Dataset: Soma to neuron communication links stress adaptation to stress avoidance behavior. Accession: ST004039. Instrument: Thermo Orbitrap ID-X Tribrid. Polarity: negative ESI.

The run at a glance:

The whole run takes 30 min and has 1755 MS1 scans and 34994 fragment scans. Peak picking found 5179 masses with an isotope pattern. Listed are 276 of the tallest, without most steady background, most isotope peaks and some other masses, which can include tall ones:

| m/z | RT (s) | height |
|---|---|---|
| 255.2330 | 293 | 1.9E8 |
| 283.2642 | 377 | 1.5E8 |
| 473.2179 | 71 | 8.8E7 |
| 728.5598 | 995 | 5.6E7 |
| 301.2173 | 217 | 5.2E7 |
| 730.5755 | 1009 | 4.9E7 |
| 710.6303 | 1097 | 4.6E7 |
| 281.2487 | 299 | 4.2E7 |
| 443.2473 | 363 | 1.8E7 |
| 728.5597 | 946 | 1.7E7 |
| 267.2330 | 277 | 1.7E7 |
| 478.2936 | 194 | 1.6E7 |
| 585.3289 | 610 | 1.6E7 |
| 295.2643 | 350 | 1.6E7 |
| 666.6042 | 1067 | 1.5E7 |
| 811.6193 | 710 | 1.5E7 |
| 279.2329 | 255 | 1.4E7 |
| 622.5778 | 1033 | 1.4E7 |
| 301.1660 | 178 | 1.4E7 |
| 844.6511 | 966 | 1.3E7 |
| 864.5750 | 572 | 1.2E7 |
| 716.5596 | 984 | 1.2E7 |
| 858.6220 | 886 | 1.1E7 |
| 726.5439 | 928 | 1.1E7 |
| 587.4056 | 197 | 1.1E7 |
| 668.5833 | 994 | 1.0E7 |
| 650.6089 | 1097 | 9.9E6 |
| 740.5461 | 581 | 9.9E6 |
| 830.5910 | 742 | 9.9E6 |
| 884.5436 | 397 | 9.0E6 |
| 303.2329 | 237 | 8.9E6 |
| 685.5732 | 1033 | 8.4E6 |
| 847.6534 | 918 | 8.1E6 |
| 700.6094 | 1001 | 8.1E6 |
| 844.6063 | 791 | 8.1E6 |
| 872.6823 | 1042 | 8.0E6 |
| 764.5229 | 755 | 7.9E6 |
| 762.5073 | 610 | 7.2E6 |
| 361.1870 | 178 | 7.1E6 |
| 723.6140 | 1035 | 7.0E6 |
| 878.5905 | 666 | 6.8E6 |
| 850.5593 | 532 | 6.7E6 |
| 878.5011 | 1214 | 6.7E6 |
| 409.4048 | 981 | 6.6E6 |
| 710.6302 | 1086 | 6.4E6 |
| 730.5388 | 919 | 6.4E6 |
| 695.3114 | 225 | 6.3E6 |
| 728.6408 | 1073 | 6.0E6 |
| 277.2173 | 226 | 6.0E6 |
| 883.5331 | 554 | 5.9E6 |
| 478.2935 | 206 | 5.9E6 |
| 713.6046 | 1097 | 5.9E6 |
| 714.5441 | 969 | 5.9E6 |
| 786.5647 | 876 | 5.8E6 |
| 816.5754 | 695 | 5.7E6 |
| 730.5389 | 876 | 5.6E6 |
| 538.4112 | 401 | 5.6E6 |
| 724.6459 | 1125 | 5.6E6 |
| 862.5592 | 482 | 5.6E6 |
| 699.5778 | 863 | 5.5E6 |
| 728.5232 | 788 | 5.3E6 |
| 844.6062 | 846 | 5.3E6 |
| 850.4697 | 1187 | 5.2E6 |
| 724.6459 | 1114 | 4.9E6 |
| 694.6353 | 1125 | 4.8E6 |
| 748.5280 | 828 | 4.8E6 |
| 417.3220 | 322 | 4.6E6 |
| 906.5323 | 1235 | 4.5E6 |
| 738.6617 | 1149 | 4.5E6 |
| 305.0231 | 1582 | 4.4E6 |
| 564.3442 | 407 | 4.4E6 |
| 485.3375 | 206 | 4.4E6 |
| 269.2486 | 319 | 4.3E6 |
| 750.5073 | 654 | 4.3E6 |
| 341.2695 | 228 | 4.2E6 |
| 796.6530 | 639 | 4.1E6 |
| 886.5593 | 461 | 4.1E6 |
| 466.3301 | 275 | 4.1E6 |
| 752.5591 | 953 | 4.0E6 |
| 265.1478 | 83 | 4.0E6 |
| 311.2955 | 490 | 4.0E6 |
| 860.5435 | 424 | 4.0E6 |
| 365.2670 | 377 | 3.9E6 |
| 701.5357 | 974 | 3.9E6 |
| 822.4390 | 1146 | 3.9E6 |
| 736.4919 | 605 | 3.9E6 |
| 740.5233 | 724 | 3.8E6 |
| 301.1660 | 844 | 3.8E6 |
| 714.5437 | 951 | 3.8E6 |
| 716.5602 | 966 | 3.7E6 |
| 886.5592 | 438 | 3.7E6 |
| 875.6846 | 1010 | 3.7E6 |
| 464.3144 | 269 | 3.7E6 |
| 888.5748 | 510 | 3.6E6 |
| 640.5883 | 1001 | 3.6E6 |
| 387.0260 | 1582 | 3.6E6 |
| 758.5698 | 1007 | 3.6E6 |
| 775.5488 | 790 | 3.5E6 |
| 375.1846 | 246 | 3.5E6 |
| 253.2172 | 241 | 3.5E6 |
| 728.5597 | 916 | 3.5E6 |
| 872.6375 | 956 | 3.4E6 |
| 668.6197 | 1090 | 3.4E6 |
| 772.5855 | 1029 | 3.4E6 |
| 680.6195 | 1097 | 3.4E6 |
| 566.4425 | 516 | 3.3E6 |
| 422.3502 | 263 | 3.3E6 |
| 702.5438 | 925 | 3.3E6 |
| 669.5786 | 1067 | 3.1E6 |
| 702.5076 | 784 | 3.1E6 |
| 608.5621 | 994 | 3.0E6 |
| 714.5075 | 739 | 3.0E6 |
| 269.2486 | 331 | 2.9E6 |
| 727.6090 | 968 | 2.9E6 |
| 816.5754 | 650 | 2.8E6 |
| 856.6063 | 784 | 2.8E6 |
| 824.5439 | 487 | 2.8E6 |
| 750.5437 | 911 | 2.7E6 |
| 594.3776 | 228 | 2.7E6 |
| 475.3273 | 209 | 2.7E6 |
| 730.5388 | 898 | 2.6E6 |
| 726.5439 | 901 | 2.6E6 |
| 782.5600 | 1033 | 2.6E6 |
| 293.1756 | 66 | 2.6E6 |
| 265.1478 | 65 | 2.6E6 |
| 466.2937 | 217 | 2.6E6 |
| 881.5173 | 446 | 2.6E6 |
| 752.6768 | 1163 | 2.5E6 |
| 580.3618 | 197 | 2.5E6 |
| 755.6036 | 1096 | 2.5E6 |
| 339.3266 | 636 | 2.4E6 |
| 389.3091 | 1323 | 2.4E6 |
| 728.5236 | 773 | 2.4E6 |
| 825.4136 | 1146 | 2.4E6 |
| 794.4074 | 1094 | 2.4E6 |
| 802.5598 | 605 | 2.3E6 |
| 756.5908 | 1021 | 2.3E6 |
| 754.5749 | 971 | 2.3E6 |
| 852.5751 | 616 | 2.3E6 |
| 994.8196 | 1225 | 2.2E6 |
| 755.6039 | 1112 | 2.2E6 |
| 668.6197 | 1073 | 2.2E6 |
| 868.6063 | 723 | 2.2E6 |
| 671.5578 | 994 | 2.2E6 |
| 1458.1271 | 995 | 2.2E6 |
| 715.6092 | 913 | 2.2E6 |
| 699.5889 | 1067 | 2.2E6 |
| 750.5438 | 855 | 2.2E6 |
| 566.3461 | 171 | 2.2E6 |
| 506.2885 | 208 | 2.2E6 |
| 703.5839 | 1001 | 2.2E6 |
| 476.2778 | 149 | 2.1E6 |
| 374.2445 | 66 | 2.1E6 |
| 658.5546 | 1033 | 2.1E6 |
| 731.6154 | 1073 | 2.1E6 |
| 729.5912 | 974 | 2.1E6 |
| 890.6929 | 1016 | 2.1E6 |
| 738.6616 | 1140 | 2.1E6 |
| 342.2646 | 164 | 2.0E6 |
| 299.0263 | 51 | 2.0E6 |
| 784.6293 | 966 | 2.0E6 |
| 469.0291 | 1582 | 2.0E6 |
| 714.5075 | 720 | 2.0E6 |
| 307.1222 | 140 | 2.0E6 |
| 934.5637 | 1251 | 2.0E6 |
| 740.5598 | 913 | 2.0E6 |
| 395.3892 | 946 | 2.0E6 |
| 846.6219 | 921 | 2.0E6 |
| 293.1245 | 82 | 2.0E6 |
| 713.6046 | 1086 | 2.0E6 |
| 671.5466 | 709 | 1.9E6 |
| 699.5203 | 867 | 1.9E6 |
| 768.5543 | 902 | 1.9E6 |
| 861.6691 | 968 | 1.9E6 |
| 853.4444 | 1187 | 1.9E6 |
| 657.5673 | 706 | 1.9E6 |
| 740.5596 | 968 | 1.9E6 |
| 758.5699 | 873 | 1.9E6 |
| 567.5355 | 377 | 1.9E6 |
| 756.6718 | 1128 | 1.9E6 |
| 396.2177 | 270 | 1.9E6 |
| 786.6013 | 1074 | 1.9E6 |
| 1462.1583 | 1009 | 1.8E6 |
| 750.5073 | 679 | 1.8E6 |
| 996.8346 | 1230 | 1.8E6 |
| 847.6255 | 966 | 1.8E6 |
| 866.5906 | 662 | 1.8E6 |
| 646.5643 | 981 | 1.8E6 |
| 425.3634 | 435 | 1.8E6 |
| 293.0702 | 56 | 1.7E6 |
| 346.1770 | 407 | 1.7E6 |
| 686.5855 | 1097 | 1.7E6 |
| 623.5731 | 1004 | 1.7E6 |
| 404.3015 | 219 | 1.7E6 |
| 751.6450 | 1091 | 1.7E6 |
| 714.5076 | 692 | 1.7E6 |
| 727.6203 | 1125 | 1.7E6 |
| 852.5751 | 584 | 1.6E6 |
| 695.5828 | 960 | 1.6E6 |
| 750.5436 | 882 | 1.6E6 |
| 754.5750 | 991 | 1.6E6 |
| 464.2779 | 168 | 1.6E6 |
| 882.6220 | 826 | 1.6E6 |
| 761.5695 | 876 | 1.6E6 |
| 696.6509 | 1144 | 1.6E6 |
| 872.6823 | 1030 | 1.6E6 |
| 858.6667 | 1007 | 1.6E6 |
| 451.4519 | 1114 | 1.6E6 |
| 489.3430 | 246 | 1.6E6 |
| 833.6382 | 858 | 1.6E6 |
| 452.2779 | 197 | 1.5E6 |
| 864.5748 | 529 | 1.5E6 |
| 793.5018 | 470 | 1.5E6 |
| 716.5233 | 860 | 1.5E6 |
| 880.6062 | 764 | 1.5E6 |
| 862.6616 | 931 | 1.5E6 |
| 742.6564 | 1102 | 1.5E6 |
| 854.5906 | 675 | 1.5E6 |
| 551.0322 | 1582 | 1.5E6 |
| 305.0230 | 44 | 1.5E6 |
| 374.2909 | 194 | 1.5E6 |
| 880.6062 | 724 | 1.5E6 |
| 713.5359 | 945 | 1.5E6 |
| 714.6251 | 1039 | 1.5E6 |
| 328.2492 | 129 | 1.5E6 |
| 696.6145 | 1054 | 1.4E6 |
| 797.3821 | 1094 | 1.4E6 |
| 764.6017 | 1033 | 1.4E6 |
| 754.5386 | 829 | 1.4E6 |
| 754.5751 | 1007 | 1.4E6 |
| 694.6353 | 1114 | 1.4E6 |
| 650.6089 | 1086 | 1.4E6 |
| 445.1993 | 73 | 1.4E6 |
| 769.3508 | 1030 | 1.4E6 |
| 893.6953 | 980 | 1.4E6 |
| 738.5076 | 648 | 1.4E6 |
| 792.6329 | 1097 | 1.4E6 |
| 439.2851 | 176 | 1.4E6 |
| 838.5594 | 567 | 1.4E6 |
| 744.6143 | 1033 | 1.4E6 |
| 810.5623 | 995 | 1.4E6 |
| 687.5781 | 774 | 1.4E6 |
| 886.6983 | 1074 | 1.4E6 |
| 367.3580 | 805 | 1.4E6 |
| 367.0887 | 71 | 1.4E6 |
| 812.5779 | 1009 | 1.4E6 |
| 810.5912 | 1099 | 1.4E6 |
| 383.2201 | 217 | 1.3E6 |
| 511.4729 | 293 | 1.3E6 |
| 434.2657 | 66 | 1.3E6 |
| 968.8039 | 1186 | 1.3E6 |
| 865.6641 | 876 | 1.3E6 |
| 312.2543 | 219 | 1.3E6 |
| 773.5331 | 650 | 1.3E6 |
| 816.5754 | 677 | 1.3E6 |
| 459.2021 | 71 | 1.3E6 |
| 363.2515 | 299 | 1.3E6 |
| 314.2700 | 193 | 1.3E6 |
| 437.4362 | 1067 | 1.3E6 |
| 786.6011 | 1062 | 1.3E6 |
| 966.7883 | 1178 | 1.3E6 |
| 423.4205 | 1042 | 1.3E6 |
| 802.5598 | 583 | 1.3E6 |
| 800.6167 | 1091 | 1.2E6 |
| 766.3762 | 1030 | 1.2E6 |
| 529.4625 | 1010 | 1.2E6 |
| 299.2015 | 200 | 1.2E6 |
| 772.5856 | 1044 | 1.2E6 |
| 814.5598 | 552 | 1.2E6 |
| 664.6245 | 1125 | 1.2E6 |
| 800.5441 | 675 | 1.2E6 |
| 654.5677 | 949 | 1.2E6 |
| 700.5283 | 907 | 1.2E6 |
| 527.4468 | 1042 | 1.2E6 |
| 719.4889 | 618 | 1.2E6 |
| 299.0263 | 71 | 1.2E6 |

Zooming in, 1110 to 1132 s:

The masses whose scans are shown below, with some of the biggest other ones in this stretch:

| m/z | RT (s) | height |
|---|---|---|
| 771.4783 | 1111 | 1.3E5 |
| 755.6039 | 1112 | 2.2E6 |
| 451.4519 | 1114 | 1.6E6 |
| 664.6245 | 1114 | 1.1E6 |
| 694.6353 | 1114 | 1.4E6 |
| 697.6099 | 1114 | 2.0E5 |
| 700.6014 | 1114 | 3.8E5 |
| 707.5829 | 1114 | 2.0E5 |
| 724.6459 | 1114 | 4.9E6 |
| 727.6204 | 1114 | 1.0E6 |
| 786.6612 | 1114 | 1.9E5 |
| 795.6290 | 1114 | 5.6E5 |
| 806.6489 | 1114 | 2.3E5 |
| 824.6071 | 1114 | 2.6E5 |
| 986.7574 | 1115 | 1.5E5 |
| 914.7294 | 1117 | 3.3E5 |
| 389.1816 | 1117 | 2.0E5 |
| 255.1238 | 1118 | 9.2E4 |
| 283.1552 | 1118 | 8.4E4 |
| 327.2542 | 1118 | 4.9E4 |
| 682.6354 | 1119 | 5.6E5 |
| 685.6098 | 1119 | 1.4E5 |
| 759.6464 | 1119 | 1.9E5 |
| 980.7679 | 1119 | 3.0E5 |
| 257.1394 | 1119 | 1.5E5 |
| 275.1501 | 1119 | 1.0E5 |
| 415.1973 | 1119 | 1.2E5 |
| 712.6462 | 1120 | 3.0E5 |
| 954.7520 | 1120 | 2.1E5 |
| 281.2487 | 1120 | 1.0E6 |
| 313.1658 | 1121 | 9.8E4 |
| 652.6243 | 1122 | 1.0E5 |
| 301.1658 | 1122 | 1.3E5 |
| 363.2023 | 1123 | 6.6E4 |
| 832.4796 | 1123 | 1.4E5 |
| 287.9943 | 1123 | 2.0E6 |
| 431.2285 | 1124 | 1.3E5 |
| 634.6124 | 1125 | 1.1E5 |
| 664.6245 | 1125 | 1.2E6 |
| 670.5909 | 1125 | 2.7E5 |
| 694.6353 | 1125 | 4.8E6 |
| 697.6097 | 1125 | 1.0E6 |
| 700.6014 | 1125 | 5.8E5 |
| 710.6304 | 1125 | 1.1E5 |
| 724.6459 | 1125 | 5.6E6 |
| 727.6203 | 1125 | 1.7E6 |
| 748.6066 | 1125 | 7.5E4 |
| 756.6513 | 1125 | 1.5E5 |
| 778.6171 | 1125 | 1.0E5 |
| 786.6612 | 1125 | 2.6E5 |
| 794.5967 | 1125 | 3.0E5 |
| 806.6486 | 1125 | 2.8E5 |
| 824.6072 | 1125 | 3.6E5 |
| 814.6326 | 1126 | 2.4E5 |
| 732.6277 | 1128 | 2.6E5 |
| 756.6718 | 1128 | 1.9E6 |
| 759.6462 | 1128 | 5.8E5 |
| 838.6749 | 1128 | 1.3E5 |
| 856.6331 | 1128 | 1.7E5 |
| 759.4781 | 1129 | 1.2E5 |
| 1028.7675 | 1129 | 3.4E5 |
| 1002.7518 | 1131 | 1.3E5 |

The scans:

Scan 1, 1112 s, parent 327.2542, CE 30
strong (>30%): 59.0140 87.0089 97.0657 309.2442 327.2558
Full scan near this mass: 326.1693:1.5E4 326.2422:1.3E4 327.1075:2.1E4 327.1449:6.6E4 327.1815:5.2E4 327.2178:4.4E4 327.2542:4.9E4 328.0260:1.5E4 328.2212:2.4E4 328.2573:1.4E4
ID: Composition C19H35O4-; not identified further.
Fragment ions: 59.0140: C2H3O2-; 87.0089: C3H3O3-; 97.0657: C6H9O-; 309.2442: C19H33O3- loss of H2O; 327.2558: precursor

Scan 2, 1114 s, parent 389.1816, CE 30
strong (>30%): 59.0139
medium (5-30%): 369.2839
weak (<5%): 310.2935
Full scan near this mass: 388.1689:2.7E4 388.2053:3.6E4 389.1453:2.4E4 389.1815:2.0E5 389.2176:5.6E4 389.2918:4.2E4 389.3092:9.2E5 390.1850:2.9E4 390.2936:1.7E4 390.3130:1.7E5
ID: Ion formula probably C18H29O9-. The spectrum may be mixed.
Fragment ions: 59.0139: C2H3O2-

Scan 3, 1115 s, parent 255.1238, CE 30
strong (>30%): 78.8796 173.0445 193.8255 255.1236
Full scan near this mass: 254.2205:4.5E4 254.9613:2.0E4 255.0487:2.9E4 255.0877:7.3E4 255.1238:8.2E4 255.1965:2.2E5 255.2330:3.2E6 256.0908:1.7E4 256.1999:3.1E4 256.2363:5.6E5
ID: Ion formula probably C13H19O5-. A better scan would help confirm this. The spectrum may be mixed.

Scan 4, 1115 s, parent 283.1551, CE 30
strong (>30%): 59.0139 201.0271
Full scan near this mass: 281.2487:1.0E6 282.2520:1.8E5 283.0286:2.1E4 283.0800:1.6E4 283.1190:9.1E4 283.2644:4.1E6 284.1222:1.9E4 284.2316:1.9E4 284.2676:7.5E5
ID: Ion formula probably C15H23O5-. A better scan would help confirm this. The spectrum may be mixed.

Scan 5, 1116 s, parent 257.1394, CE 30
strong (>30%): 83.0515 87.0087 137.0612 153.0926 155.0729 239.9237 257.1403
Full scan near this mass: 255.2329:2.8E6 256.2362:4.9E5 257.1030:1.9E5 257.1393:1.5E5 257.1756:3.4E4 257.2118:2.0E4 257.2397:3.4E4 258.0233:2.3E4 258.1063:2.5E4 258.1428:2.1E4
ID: Composition C13H21O5-; not identified further.
Fragment ions: 87.0087: C3H3O3-; 137.0612: C8H9O2-; 153.0926: C9H13O2-; 257.1403: precursor

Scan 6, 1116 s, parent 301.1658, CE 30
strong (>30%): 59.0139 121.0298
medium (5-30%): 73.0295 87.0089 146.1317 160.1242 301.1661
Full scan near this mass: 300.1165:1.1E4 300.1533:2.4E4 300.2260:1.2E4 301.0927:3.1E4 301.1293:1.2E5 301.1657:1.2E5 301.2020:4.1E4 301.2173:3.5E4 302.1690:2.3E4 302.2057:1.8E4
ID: Composition C15H25O6-; not identified further.
Fragment ions: 59.0139: C2H3O2-; 73.0295: C3H5O2-; 87.0089: C3H3O3-; 121.0298: C7H5O2-; 301.1661: precursor

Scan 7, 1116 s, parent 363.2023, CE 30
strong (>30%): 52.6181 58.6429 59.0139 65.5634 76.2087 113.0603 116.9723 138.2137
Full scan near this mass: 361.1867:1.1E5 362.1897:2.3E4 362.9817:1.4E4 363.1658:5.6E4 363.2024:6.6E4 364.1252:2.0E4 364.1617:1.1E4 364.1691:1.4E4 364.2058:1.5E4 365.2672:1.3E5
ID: Ion formula probably C17H31O8-. Some main peaks are unassigned, so the spectrum may be mixed. The spectrum may be mixed.

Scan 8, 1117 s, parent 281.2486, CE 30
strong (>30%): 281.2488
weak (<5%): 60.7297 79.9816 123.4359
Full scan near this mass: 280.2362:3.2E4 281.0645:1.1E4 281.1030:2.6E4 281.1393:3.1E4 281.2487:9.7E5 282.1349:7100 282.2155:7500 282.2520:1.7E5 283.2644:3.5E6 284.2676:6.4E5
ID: Ion formula probably C18H33O2-. May be an in-source fragment.

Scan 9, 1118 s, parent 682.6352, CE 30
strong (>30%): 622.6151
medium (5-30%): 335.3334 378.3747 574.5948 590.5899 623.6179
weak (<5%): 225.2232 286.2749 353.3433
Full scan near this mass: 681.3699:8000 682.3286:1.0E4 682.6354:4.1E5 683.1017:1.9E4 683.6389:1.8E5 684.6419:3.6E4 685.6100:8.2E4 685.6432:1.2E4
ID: Composition C42H84NO5-; not identified further. Class: Sphingolipids.
Fragment ions: 353.3433: C23H45O2-; 378.3747: C25H48NO-; 574.5948: C39H76NO-; 590.5899: C39H76NO2- loss of C3H8O3; 622.6151: C40H80NO3- loss of C2H4O2

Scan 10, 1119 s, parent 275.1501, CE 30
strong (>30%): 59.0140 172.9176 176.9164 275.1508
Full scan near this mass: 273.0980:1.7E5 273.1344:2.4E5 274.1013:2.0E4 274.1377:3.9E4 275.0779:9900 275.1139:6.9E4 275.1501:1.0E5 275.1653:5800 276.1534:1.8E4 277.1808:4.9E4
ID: Ion formula probably C13H23O6-.
Fragment ions: 59.0140: C2H3O2-; 275.1508: precursor

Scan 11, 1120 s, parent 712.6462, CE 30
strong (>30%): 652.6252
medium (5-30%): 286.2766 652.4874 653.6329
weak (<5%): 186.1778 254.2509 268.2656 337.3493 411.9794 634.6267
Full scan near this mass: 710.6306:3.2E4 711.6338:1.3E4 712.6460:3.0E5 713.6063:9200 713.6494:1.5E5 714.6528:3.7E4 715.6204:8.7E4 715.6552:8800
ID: Likely formula C41H83NO4 ([M+CH3COO]-, ion C43H86NO6-). Class: Sphingolipids.
Fragment ions: 652.6252: C41H82NO4- loss of C2H4O2

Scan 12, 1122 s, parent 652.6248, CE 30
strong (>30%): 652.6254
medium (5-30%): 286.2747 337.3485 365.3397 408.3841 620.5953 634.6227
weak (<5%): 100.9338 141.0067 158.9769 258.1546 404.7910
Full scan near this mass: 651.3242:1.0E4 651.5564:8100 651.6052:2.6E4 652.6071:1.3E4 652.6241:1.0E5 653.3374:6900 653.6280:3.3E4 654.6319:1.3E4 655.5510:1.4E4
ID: Elutes with scan 11, and together they fit one molecule, C41H83NO4, as [M+CH3COO]- there and [M-H]- here. That would make the ion C41H82NO4-.

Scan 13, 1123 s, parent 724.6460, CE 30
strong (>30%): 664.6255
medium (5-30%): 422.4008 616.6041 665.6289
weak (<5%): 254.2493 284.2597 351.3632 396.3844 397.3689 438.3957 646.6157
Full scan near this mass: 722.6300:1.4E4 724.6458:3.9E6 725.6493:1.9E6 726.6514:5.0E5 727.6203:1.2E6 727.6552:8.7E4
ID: Likely formula C42H83NO4 ([M+CH3COO]-, ion C44H86NO6-). Class: Sphingolipids.
Fragment ions: 254.2493: C16H32NO-; 351.3632: C24H47O-; 422.4008: C27H52NO2-; 616.6041: C41H78NO2-; 664.6255: C42H82NO4- loss of C2H4O2

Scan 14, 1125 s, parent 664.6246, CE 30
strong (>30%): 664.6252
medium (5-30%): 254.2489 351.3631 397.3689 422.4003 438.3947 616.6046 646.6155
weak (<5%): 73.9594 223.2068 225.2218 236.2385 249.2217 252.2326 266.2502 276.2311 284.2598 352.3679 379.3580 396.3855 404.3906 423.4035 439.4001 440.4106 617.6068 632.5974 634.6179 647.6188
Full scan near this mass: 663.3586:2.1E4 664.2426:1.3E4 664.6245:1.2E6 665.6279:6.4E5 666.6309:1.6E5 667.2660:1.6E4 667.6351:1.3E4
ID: Comes out with scan 13, and the two masses fit one molecule, C42H83NO4, as [M+CH3COO]- there and [M-H]- here. That would make the ion C42H82NO4-.
Fragment ions: 223.2068: C15H27O-; 225.2218: C15H29O-; 236.2385: C16H30N-; 249.2217: C17H29O-; 252.2326: C16H30NO-; 254.2489: C16H32NO-; 284.2598: C17H34NO2-; 351.3631: C24H47O-; 379.3580: C25H47O2-; 396.3855: C25H50NO2-; 397.3689: C25H49O3-; 404.3906: C27H50NO-; 422.4003: C27H52NO2-; 438.3947: C27H52NO3-; 440.4106: C27H54NO3-; 616.6046: C41H78NO2- loss of CH4O2; 632.5974: C41H78NO3- loss of CH4O; 646.6155: C42H80NO3- loss of H2O; 664.6252: precursor

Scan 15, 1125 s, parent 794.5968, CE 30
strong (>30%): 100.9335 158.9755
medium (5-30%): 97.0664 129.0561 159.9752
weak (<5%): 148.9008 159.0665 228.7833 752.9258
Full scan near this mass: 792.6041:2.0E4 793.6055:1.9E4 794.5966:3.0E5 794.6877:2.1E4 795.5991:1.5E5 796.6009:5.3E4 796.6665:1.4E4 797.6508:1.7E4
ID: Unknown.

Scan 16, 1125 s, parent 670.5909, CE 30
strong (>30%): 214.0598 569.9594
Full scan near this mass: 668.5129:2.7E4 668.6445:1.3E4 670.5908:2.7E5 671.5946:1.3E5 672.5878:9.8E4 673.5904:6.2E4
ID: Ion formula probably C41H81ClNO3-. This ion alone may not settle the call. Some main peaks are unassigned, so the spectrum may be mixed.

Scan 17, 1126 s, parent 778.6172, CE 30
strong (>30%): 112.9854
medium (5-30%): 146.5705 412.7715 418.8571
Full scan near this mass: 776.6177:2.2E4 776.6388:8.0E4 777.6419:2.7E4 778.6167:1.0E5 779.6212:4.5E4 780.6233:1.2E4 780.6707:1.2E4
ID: Comes out with scan 13, and the two masses fit one molecule, C42H83NO4, as [M+CH3COO]- there and [M+CF3COO]- here. Probably Cer 42:1;O3, C42H83NO4, as [M+CF3COO]-. This ion alone may not settle the call.
Fragment ions: 112.9854: C2F3O2-

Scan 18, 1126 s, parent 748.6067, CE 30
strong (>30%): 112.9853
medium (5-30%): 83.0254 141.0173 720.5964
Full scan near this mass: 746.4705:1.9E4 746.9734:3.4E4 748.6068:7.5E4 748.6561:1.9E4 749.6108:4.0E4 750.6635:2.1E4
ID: Elutes with scan 16, and the two masses fit one molecule, C41H81NO3, as [M+Cl]- there and [M+CF3COO]- here. That would make the ion C43H81F3NO5-.
Fragment ions: 112.9853: C2F3O2-; 141.0173: C4H4F3O2-

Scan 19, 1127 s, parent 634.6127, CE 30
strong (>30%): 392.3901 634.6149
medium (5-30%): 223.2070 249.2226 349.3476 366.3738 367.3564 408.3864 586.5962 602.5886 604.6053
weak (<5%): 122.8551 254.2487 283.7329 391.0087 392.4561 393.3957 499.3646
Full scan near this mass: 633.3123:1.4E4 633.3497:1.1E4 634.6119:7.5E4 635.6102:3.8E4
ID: Elutes with scan 16, and the two masses fit one molecule, C41H81NO3, as [M+Cl]- there and [M-H]- here. So this ion is probably C41H80NO3-.
Fragment ions: 223.2070: C15H27O-; 249.2226: C17H29O-; 349.3476: C24H45O-; 366.3738: C24H48NO-; 392.3901: C26H50NO-; 602.5886: C40H76NO2- loss of CH4O; 604.6053: C40H78NO2- loss of CH2O; 634.6149: precursor

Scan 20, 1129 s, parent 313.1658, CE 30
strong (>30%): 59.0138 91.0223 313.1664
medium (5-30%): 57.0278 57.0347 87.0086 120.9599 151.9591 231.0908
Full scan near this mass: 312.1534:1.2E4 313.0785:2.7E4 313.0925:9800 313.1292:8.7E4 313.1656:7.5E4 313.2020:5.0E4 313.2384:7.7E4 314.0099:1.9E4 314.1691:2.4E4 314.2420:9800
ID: Ion formula probably C16H25O6-. A better scan would help confirm this. The spectrum may be mixed.

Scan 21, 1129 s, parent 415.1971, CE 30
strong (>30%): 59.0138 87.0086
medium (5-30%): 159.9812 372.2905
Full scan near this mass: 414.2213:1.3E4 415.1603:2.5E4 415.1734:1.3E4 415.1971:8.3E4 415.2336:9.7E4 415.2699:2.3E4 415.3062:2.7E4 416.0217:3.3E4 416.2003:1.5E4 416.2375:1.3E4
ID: Ion formula probably C20H31O9-. The spectrum may be mixed.
Fragment ions: 59.0138: C2H3O2-; 87.0086: C3H3O3-

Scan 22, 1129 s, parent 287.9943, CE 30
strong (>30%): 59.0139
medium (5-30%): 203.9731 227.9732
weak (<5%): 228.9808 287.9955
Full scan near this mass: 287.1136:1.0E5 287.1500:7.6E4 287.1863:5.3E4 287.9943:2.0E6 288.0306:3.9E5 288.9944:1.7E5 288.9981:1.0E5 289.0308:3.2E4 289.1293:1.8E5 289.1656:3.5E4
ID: Neutral losses: C2H4O2 to 227.9732. Tentative formulas, best first: C8H8N3O5P2- 0.69. If right, neutral C8H9N3O5P2, [M-H]-. Under C8H8N3O5P2-: fragments: 227.9732 C6H4N3O3P2-, 203.9731 C4H4N3O3P2-, 59.0139 C2H3O2-.

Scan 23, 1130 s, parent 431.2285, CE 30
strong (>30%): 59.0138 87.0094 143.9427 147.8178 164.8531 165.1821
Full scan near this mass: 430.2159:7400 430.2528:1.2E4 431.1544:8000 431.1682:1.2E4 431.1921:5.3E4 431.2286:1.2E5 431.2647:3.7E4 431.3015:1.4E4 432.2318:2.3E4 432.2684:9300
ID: Composition C21H35O9-; not identified further. A better scan would help confirm this. The spectrum may be mixed.
Fragment ions: 59.0138: C2H3O2-; 87.0094: C3H3O3-

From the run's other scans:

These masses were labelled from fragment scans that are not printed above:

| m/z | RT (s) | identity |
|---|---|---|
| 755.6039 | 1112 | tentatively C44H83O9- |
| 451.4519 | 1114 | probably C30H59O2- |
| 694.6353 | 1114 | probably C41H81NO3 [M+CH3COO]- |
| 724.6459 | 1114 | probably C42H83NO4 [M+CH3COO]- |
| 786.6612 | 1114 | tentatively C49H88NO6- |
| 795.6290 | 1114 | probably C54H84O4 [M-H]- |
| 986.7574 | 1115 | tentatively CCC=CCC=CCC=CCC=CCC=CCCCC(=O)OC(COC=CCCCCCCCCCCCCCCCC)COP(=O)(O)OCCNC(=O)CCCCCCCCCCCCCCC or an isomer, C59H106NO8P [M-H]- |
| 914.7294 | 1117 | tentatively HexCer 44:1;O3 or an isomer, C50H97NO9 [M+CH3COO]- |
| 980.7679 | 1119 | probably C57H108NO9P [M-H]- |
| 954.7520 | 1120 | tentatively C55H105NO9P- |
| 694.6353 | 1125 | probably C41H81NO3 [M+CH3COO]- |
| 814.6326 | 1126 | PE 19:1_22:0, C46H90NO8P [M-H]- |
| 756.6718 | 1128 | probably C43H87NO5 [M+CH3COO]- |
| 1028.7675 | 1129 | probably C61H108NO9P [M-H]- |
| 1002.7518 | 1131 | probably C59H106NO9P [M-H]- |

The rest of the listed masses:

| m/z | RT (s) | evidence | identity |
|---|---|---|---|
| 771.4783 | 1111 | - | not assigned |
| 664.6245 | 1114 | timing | probably [M-H]- of the molecule that gives 724.6459 (C42H83NO4) |
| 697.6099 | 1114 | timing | probably [M+NO3]- of the molecule that gives 694.6353 (C41H81NO3) |
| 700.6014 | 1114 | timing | probably [M+Cl]- of the molecule that gives 724.6459 (C42H83NO4) |
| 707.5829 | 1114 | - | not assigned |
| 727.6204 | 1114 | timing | probably [M+NO3]- of the molecule that gives 724.6459 (C42H83NO4) |
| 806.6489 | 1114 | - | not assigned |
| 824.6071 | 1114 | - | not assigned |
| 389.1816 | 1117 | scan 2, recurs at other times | tentatively C18H29O9- (the spectrum may be mixed) (perhaps background, or a peak's tail) |
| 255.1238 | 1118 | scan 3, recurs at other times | tentatively C13H19O5- (the spectrum may be mixed) (perhaps background, or a peak's tail) |
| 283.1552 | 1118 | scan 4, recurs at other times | tentatively C15H23O5- (the spectrum may be mixed) (perhaps background, or a peak's tail) |
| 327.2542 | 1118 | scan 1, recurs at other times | C19H35O4- (perhaps background, or a peak's tail) |
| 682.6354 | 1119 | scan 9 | C42H84NO5- |
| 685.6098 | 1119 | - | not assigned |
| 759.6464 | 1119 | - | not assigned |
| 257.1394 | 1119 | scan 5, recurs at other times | C13H21O5- (perhaps background, or a peak's tail) |
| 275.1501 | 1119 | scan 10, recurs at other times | tentatively C13H23O6- (perhaps background, or a peak's tail) |
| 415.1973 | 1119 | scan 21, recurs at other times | tentatively C20H31O9- (the spectrum may be mixed) (perhaps background, or a peak's tail) |
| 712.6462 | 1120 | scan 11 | probably C41H83NO4 [M+CH3COO]- |
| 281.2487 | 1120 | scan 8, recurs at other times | tentatively C18H33O2- (perhaps background, or a peak's tail) |
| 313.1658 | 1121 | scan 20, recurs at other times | tentatively C16H25O6- (the spectrum may be mixed) (perhaps background, or a peak's tail) |
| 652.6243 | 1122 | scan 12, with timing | probably [M-H]- of the molecule that gives 712.6462 (C41H83NO4) |
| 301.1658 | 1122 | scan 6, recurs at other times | C15H25O6- (perhaps background, or a peak's tail) |
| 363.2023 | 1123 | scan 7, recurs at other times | tentatively C17H31O8- (the spectrum may be mixed) (perhaps background, or a peak's tail) |
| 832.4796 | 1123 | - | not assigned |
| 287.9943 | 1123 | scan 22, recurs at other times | not assigned (perhaps background, or a peak's tail) |
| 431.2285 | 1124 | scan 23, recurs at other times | probably C21H35O9- (the spectrum may be mixed) (perhaps background, or a peak's tail) |
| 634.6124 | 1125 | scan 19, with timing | probably [M-H]- of the molecule that gives 694.6353 (C41H81NO3) |
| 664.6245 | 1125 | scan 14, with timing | probably [M-H]- of the molecule that gives 778.6171 (likely Cer 42:1;O3) |
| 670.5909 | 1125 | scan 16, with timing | probably [M+Cl]- of the molecule that gives 694.6353 (C41H81NO3) |
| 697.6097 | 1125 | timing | probably [M+NO3]- of the molecule that gives 694.6353 (C41H81NO3) |
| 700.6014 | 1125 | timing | probably [M+Cl]- of the molecule that gives 778.6171 (likely Cer 42:1;O3) |
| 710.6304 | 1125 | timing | probably [M+HCOO]- of the molecule that gives 778.6171 (likely Cer 42:1;O3) |
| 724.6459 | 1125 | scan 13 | probably C42H83NO4 [M+CH3COO]- |
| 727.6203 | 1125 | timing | probably [M+NO3]- of the molecule that gives 778.6171 (likely Cer 42:1;O3) |
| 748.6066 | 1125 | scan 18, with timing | probably [M+CF3COO]- of the molecule that gives 694.6353 (C41H81NO3) |
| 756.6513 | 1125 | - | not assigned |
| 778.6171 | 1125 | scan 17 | likely Cer 42:1;O3, C42H83NO4 [M+CF3COO]- |
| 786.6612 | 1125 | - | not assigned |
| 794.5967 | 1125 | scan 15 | not assigned |
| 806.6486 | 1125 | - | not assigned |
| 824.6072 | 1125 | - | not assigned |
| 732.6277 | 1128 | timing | probably [M+Cl]- of the molecule that gives 756.6718 (C43H87NO5) |
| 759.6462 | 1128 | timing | probably [M+NO3]- of the molecule that gives 756.6718 (C43H87NO5) |
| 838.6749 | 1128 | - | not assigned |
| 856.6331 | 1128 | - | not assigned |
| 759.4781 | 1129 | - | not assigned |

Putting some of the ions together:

- At 1114 s, 4 masses probably come from one molecule, C42H83NO4: 724.6459 [M+CH3COO]-, 664.6245 [M-H]-, 700.6014 [M+Cl]- and 727.6204 [M+NO3]-.
- At 1114 s, 2 masses probably come from one molecule, C41H81NO3: 694.6353 [M+CH3COO]- and 697.6099 [M+NO3]-.
- At 1120 s, 2 masses probably come from one molecule, C41H83NO4: 712.6462 [M+CH3COO]- and 652.6243 [M-H]-.
- At 1125 s, 5 masses probably come from one molecule, likely Cer 42:1;O3 (C42H83NO4): 778.6171 [M+CF3COO]-, 664.6245 [M-H]-, 710.6304 [M+HCOO]-, 700.6014 [M+Cl]- and 727.6203 [M+NO3]-.
- At 1125 s, 5 masses probably come from one molecule, C41H81NO3: 694.6353 [M+CH3COO]-, 634.6124 [M-H]-, 670.5909 [M+Cl]-, 697.6097 [M+NO3]- and 748.6066 [M+CF3COO]-.
- At 1128 s, 3 masses probably come from one molecule, C43H87NO5: 756.6718 [M+CH3COO]-, 732.6277 [M+Cl]- and 759.6462 [M+NO3]-.